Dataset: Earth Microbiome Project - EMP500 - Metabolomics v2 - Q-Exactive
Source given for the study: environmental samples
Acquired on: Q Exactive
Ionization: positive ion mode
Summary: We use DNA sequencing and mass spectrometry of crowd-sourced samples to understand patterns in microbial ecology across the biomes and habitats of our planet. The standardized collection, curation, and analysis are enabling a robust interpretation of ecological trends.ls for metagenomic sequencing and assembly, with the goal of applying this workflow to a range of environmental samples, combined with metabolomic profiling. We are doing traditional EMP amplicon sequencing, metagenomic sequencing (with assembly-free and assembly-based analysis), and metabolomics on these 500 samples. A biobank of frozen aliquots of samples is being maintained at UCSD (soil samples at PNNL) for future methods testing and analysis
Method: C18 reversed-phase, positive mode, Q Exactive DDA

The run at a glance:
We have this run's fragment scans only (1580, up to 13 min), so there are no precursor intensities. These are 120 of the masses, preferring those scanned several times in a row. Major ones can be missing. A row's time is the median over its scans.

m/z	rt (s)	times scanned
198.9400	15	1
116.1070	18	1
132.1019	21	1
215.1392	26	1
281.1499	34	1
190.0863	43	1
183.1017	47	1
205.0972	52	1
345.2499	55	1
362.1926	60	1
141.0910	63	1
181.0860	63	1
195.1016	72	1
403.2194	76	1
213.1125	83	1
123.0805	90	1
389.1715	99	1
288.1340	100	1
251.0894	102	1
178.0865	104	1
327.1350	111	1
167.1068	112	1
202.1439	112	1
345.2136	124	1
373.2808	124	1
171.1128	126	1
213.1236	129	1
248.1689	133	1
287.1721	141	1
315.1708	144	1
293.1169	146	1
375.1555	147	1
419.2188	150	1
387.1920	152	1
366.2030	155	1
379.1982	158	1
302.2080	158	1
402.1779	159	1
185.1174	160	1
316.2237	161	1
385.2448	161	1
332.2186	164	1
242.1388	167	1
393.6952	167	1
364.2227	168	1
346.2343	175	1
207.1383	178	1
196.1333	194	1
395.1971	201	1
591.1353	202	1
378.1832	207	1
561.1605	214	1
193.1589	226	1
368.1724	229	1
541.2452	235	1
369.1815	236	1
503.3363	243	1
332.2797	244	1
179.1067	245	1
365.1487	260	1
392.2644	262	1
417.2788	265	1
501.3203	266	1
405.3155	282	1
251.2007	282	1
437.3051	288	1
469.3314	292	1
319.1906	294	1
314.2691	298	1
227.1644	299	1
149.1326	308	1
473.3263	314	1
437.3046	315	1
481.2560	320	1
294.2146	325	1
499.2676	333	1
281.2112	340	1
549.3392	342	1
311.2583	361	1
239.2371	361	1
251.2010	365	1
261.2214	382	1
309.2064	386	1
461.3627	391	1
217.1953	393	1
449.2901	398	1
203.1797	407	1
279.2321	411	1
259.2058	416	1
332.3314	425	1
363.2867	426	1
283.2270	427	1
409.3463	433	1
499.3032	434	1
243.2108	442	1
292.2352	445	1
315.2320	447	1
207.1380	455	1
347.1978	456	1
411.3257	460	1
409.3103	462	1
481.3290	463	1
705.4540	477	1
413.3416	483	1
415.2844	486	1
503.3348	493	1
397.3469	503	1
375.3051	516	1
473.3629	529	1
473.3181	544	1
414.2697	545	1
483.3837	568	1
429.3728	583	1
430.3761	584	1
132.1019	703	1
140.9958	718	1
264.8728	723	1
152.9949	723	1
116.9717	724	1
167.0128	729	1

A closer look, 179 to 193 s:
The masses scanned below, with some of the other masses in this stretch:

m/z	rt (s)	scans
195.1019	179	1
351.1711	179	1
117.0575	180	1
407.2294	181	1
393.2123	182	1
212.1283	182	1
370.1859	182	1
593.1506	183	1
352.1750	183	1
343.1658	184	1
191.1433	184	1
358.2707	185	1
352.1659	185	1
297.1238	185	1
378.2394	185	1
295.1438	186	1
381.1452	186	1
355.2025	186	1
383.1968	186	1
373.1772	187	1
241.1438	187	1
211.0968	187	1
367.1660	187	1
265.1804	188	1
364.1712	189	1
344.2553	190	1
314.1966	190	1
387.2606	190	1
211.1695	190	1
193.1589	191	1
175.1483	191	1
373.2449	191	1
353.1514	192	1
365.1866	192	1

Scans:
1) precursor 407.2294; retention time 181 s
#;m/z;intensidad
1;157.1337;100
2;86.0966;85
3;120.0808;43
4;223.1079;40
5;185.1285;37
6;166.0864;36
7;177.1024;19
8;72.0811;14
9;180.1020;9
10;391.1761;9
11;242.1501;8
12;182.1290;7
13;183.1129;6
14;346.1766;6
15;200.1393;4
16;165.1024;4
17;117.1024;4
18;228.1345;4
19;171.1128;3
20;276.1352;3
C20H31N4O5+; most likely C20H30N4O5 as [M+H]+. No structure assigned. (p = 1.00).
Fragment ions:
m/z 346.1766 C18H24N3O4+ (C2H7NO lost)
m/z 242.1501 C11H20N3O3+ (C9H11NO2 lost)
m/z 223.1079 C11H15N2O3+ (C9H16N2O2 lost)
m/z 200.1393 C9H18N3O2+
m/z 185.1285 C9H17N2O2+
m/z 183.1129 C9H15N2O2+
m/z 182.1290 C9H16N3O+
m/z 180.1020 C10H14NO2+
m/z 177.1024 C10H13N2O+
m/z 166.0864 C9H12NO2+
m/z 157.1337 C8H17N2O+
m/z 120.0808 C8H10N+
m/z 86.0966 C5H12N+
m/z 72.0811 C4H10N+
Possible structures for C20H30N4O5 [M+H]+ (probability):
CC(C)CC(NC(=O)C(C)N)C(=O)NCC(=O)NC(Cc1ccccc1)C(=O)O (in silico): 0.15
something else: 0.85

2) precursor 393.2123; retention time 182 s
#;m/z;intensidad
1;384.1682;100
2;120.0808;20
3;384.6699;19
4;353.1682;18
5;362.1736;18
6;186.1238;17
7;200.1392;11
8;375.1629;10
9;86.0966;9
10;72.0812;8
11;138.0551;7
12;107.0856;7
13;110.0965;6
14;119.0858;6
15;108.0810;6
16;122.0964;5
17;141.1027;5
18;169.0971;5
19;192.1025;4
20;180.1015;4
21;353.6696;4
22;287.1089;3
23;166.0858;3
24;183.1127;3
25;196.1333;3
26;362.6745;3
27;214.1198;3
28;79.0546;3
Small ions: 138.0551 C7H8NO2+, 122.0964 C8H12N+, 120.0808 C8H10N+, 119.0858 C9H11+, 110.0965 C7H12N+, 108.0810 C7H10N+, 107.0856 C8H11+, 86.0966 C5H12N+, 72.0812 C4H10N+.

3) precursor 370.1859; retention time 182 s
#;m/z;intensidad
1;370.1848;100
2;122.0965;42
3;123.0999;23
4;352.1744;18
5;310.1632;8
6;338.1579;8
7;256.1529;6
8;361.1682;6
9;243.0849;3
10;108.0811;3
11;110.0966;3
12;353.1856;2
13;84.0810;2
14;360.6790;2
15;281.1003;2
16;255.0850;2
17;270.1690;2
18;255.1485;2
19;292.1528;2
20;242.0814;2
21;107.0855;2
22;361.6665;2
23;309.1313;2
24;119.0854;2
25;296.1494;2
Tentative composition C18H28NO7+.

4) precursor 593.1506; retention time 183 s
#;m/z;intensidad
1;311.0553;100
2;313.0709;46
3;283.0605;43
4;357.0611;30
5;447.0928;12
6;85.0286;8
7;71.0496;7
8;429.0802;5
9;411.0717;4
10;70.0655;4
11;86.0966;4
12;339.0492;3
C27H29O15+; most likely C27H28O15 as [M+H]+. No structure assigned. (p = 0.98). Likely class: Flavonoids.
Fragment ions:
m/z 447.0928 C21H19O11+ (C6H10O4 lost)
m/z 411.0717 C21H15O9+ (C6H14O6 lost)
m/z 357.0611 C18H13O8+
m/z 313.0709 C17H13O6+
m/z 311.0553 C17H11O6+
m/z 283.0605 C16H11O5+
m/z 85.0286 C4H5O2+
m/z 71.0496 C4H7O+

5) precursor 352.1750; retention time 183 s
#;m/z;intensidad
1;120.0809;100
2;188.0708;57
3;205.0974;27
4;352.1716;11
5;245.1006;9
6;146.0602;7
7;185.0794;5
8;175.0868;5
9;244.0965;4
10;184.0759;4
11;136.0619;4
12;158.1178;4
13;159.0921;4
Tentative composition C18H26NO6+. This ion alone may not settle the call. (p = 0.52).
Fragment ions:
m/z 352.1716 precursor
m/z 188.0708 C11H10NO2+ (C7H16O4 lost)
m/z 184.0759 C12H10NO+
m/z 146.0602 C9H8NO+
m/z 120.0809 C8H10N+

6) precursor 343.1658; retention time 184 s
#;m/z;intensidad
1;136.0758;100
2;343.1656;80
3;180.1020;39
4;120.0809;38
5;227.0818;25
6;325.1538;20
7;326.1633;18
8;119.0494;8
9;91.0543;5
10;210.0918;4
C19H23N2O4+; most likely C19H22N2O4 as [M+H]+. No structure assigned. (p = 0.99). Likely class: Carboxylic acids and derivatives.
Fragment ions:
m/z 343.1656 precursor
m/z 326.1633 C19H22N2O3+•
m/z 227.0818 C13H11N2O2+ (C6H12O2 lost)
m/z 180.1020 C10H14NO2+ (C9H9NO2 lost)
m/z 136.0758 C8H10NO+
m/z 120.0809 C8H10N+
m/z 119.0494 C8H7O+
m/z 91.0543 C7H7+
Possible structures for C19H22N2O4 [M+H]+ (probability):
COC(=O)C(Cc1ccccc1)NC(=O)C(N)Cc1ccc(O)cc1 (in silico): 0.16
something else: 0.84

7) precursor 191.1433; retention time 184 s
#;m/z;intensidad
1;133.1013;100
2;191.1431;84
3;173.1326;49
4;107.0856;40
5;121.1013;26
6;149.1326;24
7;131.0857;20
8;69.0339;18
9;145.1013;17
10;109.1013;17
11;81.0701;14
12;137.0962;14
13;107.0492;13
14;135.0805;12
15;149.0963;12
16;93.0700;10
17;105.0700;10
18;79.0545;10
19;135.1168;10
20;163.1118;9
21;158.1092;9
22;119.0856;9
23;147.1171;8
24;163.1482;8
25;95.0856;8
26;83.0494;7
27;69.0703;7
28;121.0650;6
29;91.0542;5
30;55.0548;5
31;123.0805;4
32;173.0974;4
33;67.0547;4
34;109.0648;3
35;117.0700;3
Ion formula C13H19O+; adduct and structure open. (p = 1.00).
Fragment ions:
m/z 191.1431 precursor
m/z 173.1326 C13H17+ (H2O lost)
m/z 163.1482 C12H19+ (CO lost)
m/z 163.1118 C11H15O+ (C2H4 lost)
m/z 149.1326 C11H17+ (C2H2O lost)
m/z 149.0963 C10H13O+ (C3H6 lost)
m/z 145.1013 C11H13+ (C2H6O lost)
m/z 137.0962 C9H13O+ (C4H6 lost)
m/z 135.0805 C9H11O+ (C4H8 lost)
m/z 131.0857 C10H11+ (C3H8O lost)
m/z 123.0805 C8H11O+ (C5H8 lost)
m/z 121.0650 C8H9O+ (C5H10 lost)
m/z 119.0856 C9H11+ (C4H8O lost)
m/z 109.1013 C8H13+ (C5H6O lost)
m/z 107.0856 C8H11+ (C5H8O lost)
m/z 107.0492 C7H7O+ (C6H12 lost)
m/z 105.0700 C8H9+ (C5H10O lost)
m/z 95.0856 C7H11+ (C6H8O lost)
m/z 93.0700 C7H9+ (C6H10O lost)
m/z 91.0542 C7H7+ (C6H12O lost)
m/z 83.0494 C5H7O+ (C8H12 lost)
m/z 81.0701 C6H9+ (C7H10O lost)
m/z 79.0545 C6H7+ (C7H12O lost)
m/z 69.0703 C5H9+ (C8H10O lost)
m/z 69.0339 C4H5O+ (C9H14 lost)
m/z 55.0548 C4H7+ (C9H12O lost)

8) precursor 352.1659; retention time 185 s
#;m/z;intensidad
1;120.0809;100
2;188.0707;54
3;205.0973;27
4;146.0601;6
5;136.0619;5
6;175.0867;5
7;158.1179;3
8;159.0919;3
Putatively H-phe-trp-oh (C20H21N3O3, [M+H]+): NC(Cc1ccccc1)C(=O)NC(Cc1c[nH]c2ccccc12)C(=O)O.
Fragment ions:
m/z 205.0973 C11H13N2O2+ from *NC(Cc1c[nH]c2ccccc12)C(=O)O
m/z 188.0707 C11H10NO2+ from *C(Cc1c[nH]c2ccccc12)C(=O)O
m/z 175.0867 C10H11N2O+ (C10H11NO2 lost)
m/z 159.0919 C10H11N2+ tryptophan immonium
m/z 146.0601 C9H8NO+
m/z 120.0809 C8H10N+ phenylalanine immonium

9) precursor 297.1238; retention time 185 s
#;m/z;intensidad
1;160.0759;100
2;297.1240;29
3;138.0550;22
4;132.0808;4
Ion formula C17H17N2O3+; adduct and structure open. (p = 0.98).
Fragment ions:
m/z 297.1240 precursor
m/z 160.0759 C10H10NO+ (C7H7NO2 lost)
m/z 138.0550 C7H8NO2+ (C10H9NO lost)

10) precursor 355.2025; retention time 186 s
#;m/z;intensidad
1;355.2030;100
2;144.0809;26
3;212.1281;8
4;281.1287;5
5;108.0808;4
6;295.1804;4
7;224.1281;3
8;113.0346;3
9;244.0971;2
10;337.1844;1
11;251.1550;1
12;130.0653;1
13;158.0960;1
Formula C21H26N2O3, ion [M+H]+. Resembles Yohimbine (COC(=O)C1C(O)CCC2CN3CCc4c([nH]c5ccccc45)C3CC21) but not peak for peak; possibly an isomer.
Fragment ions:
m/z 355.2030 precursor
m/z 224.1281 C12H18NO3+ (C9H9N lost)
m/z 212.1281 C11H18NO3+ (C10H9N lost)
m/z 158.0960 C11H12N+ (C10H15NO3 lost)
m/z 144.0809 C10H10N+
m/z 130.0653 C9H8N+

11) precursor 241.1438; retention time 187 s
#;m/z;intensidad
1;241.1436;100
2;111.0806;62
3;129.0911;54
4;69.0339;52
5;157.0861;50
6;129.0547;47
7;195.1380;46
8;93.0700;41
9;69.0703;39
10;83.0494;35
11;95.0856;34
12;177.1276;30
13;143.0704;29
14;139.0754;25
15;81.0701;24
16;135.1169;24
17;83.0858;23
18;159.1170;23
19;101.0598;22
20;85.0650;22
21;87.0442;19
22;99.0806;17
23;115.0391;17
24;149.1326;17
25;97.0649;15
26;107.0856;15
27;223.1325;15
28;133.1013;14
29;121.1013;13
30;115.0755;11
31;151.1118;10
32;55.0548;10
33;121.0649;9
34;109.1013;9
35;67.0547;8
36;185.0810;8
C13H21O4+; most likely C13H20O4 as [M+H]+. No structure assigned. (p = 0.90).
Fragment ions:
m/z 241.1436 precursor
m/z 223.1325 C13H19O3+ (H2O lost)
m/z 195.1380 C12H19O2+ (CH2O2 lost)
m/z 185.0810 C9H13O4+ (C4H8 lost)
m/z 177.1276 C12H17O+ (CH2O2 + H2O lost)
m/z 159.1170 C12H15+
m/z 157.0861 C8H13O3+ (C5H8O lost)
m/z 151.1118 C10H15O+ (C3H6O3 lost)
m/z 149.1326 C11H17+ (C2H4O4 lost)
m/z 143.0704 C7H11O3+ (C6H10O lost)
m/z 139.0754 C8H11O2+ (C5H10O2 lost)
m/z 129.0911 C7H13O2+ (C6H8O2 lost)
m/z 129.0547 C6H9O3+ (C7H12O lost)
m/z 121.0649 C8H9O+ (C5H12O3 lost)
m/z 115.0755 C6H11O2+ (C7H10O2 lost)
m/z 115.0391 C5H7O3+ (C8H14O lost)
m/z 111.0806 C7H11O+ (C6H10O3 lost)
m/z 109.1013 C8H13+ (C5H8O4 lost)
m/z 107.0856 C8H11+ (C5H10O4 lost)
m/z 101.0598 C5H9O2+ (C8H12O2 lost)
m/z 99.0806 C6H11O+ (C7H10O3 lost)
m/z 97.0649 C6H9O+ (C7H12O3 lost)
m/z 95.0856 C7H11+ (C6H10O4 lost)
m/z 93.0700 C7H9+ (C6H12O4 lost)
m/z 87.0442 C4H7O2+ (C9H14O2 lost)
m/z 85.0650 C5H9O+ (C8H12O3 lost)
m/z 83.0858 C6H11+ (C7H10O4 lost)
m/z 83.0494 C5H7O+ (C8H14O3 lost)
m/z 81.0701 C6H9+ (C7H12O4 lost)
m/z 69.0703 C5H9+ (C8H12O4 lost)
m/z 69.0339 C4H5O+ (C9H16O3 lost)
m/z 67.0547 C5H7+ (C8H14O4 lost)
m/z 55.0548 C4H7+ (C9H14O4 lost)

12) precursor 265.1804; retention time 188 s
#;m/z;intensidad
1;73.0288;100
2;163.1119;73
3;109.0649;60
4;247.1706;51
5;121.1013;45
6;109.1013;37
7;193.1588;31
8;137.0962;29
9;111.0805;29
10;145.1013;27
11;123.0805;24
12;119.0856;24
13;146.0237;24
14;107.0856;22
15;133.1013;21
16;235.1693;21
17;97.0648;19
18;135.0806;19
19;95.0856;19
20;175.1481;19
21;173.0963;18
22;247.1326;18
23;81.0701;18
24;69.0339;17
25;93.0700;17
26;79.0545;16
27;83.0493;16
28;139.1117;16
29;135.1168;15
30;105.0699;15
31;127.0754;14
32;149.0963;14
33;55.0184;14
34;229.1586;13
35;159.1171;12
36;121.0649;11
Ion formula C16H25O3+; adduct and structure open. (p = 0.98).
Fragment ions:
m/z 235.1693 C15H23O2+ (CH2O lost)
m/z 229.1586 C16H21O+ (2 H2O lost)
m/z 193.1588 C13H21O+ (C3H4O2 lost)
m/z 175.1481 C13H19+ (C3H6O3 lost)
m/z 163.1119 C11H15O+ (C5H10O2 lost)
m/z 159.1171 C12H15+ (C4H10O3 lost)
m/z 149.0963 C10H13O+ (C6H12O2 lost)
m/z 145.1013 C11H13+ (C5H12O3 lost)
m/z 139.1117 C9H15O+ (C7H10O2 lost)
m/z 137.0962 C9H13O+ (C7H12O2 lost)
m/z 135.0806 C9H11O+ (C7H14O2 lost)
m/z 127.0754 C7H11O2+ (C9H14O lost)
m/z 123.0805 C8H11O+ (C8H14O2 lost)
m/z 121.0649 C8H9O+ (C8H16O2 lost)
m/z 119.0856 C9H11+ (C7H14O3 lost)
m/z 111.0805 C7H11O+ (C9H14O2 lost)
m/z 109.1013 C8H13+ (C8H12O3 lost)
m/z 109.0649 C7H9O+ (C9H16O2 lost)
m/z 107.0856 C8H11+ (C8H14O3 lost)
m/z 105.0699 C8H9+ (C8H16O3 lost)
m/z 97.0648 C6H9O+ (C10H16O2 lost)
m/z 95.0856 C7H11+ (C9H14O3 lost)
m/z 93.0700 C7H9+ (C9H16O3 lost)
m/z 83.0493 C5H7O+ (C11H18O2 lost)
m/z 81.0701 C6H9+ (C10H16O3 lost)
m/z 79.0545 C6H7+ (C10H18O3 lost)
m/z 73.0288 C3H5O2+ (C13H20O lost)
m/z 69.0339 C4H5O+ (C12H20O2 lost)
m/z 55.0184 C3H3O+

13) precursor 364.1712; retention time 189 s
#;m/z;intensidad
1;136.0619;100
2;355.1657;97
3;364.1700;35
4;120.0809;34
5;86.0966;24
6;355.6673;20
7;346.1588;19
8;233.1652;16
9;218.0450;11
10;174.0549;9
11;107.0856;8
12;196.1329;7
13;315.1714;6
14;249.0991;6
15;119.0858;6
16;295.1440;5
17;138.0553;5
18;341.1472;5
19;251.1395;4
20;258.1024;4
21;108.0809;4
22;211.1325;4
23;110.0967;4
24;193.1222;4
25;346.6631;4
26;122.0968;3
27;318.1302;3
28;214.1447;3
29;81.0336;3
Small ions: 138.0553 C7H8NO2+, 136.0619 C5H6N5+, 120.0809 C8H10N+, 119.0858 C9H11+, 107.0856 C8H11+, 86.0966 C5H12N+.

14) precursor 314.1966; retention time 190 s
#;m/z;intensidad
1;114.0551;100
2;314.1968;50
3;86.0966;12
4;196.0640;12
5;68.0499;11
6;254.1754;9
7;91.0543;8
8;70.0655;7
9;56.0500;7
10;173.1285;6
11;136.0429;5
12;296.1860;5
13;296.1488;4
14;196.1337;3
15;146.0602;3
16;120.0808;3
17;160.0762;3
Tentative composition C16H28NO5+. (p = 0.53).
Fragment ions:
m/z 314.1968 precursor
m/z 296.1860 C16H26NO4+ (H2O lost)
m/z 254.1754 C14H24NO3+ (C2H4O2 lost)
m/z 114.0551 C5H8NO2+
m/z 91.0543 C7H7+
m/z 86.0966 C5H12N+
m/z 70.0655 C4H8N+
m/z 68.0499 C4H6N+
m/z 56.0500 C3H6N+

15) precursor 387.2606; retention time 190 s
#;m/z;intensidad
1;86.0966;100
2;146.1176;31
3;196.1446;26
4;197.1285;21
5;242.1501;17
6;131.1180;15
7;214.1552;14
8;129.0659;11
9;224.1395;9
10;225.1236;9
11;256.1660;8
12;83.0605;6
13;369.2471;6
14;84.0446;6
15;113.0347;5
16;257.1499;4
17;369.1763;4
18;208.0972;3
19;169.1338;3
C18H35N4O5+; most likely C18H34N4O5 as [M+H]+. No structure assigned. (p = 0.97).
Fragment ions:
m/z 257.1499 C12H21N2O4+ (C6H14N2O lost)
m/z 256.1660 C12H22N3O3+ (C6H13NO2 lost)
m/z 242.1501 C11H20N3O3+ (C7H15NO2 lost)
m/z 225.1236 C11H17N2O3+ (C7H18N2O2 lost)
m/z 224.1395 C11H18N3O2+ (C7H17NO3 lost)
m/z 214.1552 C10H20N3O2+ (C8H15NO3 lost)
m/z 197.1285 C10H17N2O2+ (C8H18N2O3 lost)
m/z 196.1446 C10H18N3O+ (C8H17NO4 lost)
m/z 146.1176 C7H16NO2+
m/z 131.1180 C6H15N2O+
m/z 129.0659 C5H9N2O2+
m/z 113.0347 C4H5N2O2+
m/z 86.0966 C5H12N+
m/z 84.0446 C4H6NO+
m/z 83.0605 C4H7N2+

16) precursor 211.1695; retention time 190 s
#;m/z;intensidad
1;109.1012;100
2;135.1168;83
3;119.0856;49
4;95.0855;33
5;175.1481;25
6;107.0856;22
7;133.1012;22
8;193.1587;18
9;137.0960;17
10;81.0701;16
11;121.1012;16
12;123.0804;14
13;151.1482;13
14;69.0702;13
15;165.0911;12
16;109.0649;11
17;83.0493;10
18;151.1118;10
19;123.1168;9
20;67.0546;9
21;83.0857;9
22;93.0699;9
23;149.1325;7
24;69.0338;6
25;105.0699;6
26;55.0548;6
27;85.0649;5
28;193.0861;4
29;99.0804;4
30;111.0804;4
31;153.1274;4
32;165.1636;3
C13H23O2+; most likely C13H22O2 as [M+H]+. No structure assigned. (p = 0.83).
Fragment ions:
m/z 193.1587 C13H21O+ (H2O lost)
m/z 175.1481 C13H19+ (2 H2O lost)
m/z 151.1482 C11H19+ (C2H4O2 lost)
m/z 151.1118 C10H15O+ (C3H8O lost)
m/z 149.1325 C11H17+ (C2H6O2 lost)
m/z 137.0960 C9H13O+ (C4H10O lost)
m/z 123.1168 C9H15+ (C4H8O2 lost)
m/z 123.0804 C8H11O+ (C5H12O lost)
m/z 109.1012 C8H13+ (C5H10O2 lost)
m/z 109.0649 C7H9O+ (C6H14O lost)
m/z 107.0856 C8H11+ (C5H12O2 lost)
m/z 105.0699 C8H9+
m/z 99.0804 C6H11O+ (C7H12O lost)
m/z 95.0855 C7H11+ (C6H12O2 lost)
m/z 93.0699 C7H9+ (C6H14O2 lost)
m/z 85.0649 C5H9O+ (C8H14O lost)
m/z 83.0857 C6H11+ (C7H12O2 lost)
m/z 83.0493 C5H7O+ (C8H16O lost)
m/z 81.0701 C6H9+ (C7H14O2 lost)
m/z 69.0702 C5H9+ (C8H14O2 lost)
m/z 69.0338 C4H5O+ (C9H18O lost)
m/z 67.0546 C5H7+ (C8H16O2 lost)
m/z 55.0548 C4H7+ (C9H16O2 lost)

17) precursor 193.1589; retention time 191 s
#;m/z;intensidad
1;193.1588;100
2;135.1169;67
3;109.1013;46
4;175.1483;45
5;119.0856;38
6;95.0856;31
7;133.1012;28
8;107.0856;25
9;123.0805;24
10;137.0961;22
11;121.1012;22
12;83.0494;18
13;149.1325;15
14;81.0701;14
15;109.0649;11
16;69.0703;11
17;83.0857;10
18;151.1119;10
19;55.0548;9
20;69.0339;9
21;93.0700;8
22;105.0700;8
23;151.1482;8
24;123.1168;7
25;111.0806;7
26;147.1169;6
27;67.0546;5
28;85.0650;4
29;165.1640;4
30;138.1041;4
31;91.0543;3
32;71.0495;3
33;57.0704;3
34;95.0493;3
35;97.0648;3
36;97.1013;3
Appears at about the same time as scan 16, and the two masses fit one molecule, C13H22O2, as [M+H]+ there and [M+H-H2O]+ here. So this ion is probably C13H21O+.
Fragment ions:
m/z 193.1588 precursor
m/z 175.1483 C13H19+ (H2O lost)
m/z 151.1482 C11H19+ (C2H2O lost)
m/z 151.1119 C10H15O+ (C3H6 lost)
m/z 149.1325 C11H17+ (C2H4O lost)
m/z 137.0961 C9H13O+ (C4H8 lost)
m/z 123.1168 C9H15+ (C4H6O lost)
m/z 123.0805 C8H11O+ (C5H10 lost)
m/z 119.0856 C9H11+ (C4H10O lost)
m/z 111.0806 C7H11O+ (C6H10 lost)
m/z 109.1013 C8H13+ (C5H8O lost)
m/z 109.0649 C7H9O+ (C6H12 lost)
m/z 107.0856 C8H11+ (C5H10O lost)
m/z 105.0700 C8H9+ (C5H12O lost)
m/z 97.1013 C7H13+ (C6H8O lost)
m/z 97.0648 C6H9O+ (C7H12 lost)
m/z 95.0856 C7H11+ (C6H10O lost)
m/z 95.0493 C6H7O+ (C7H14 lost)
m/z 93.0700 C7H9+ (C6H12O lost)
m/z 91.0543 C7H7+ (C6H14O lost)
m/z 85.0650 C5H9O+ (C8H12 lost)
m/z 83.0857 C6H11+ (C7H10O lost)
m/z 83.0494 C5H7O+ (C8H14 lost)
m/z 81.0701 C6H9+ (C7H12O lost)
m/z 71.0495 C4H7O+ (C9H14 lost)
m/z 69.0703 C5H9+ (C8H12O lost)
m/z 69.0339 C4H5O+ (C9H16 lost)
m/z 67.0546 C5H7+ (C8H14O lost)
m/z 57.0704 C4H9+ (C9H12O lost)
m/z 55.0548 C4H7+ (C9H14O lost)

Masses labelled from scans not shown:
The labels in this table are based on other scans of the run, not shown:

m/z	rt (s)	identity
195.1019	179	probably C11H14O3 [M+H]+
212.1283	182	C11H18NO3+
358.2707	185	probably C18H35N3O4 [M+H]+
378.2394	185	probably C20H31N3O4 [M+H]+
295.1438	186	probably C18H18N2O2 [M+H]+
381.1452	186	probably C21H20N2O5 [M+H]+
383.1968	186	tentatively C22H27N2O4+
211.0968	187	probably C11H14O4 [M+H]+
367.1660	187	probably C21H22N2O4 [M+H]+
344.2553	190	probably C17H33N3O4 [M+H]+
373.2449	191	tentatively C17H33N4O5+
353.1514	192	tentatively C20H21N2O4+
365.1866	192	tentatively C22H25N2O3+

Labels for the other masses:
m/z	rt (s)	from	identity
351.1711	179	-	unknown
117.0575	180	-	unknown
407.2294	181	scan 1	probably C20H30N4O5 [M+H]+
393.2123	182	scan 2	unknown
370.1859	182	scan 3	tentatively C18H28NO7+
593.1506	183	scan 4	probably C27H28O15 [M+H]+
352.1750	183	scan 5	tentatively C18H26NO6+
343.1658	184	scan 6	probably C19H22N2O4 [M+H]+
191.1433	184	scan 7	C13H19O+
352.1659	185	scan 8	putatively H-phe-trp-oh, C20H21N3O3 [M+H]+
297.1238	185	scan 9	C17H17N2O3+
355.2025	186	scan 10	tentatively Yohimbine or an isomer, C21H26N2O3 [M+H]+
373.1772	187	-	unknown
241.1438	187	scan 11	probably C13H20O4 [M+H]+
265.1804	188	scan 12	C16H25O3+
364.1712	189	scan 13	unknown
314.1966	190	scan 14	tentatively C16H28NO5+
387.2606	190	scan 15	probably C18H34N4O5 [M+H]+
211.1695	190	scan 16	probably C13H22O2 [M+H]+
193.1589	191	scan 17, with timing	probably [M+H-H2O]+ of the molecule that gives 211.1695 (C13H22O2)
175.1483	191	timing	probably [M+H-2H2O]+ of the molecule that gives 211.1695 (C13H22O2)

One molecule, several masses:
- At 190 s, 3 masses probably come from one molecule, C13H22O2: 211.1695 [M+H]+, 193.1589 [M+H-H2O]+ and 175.1483 [M+H-2H2O]+.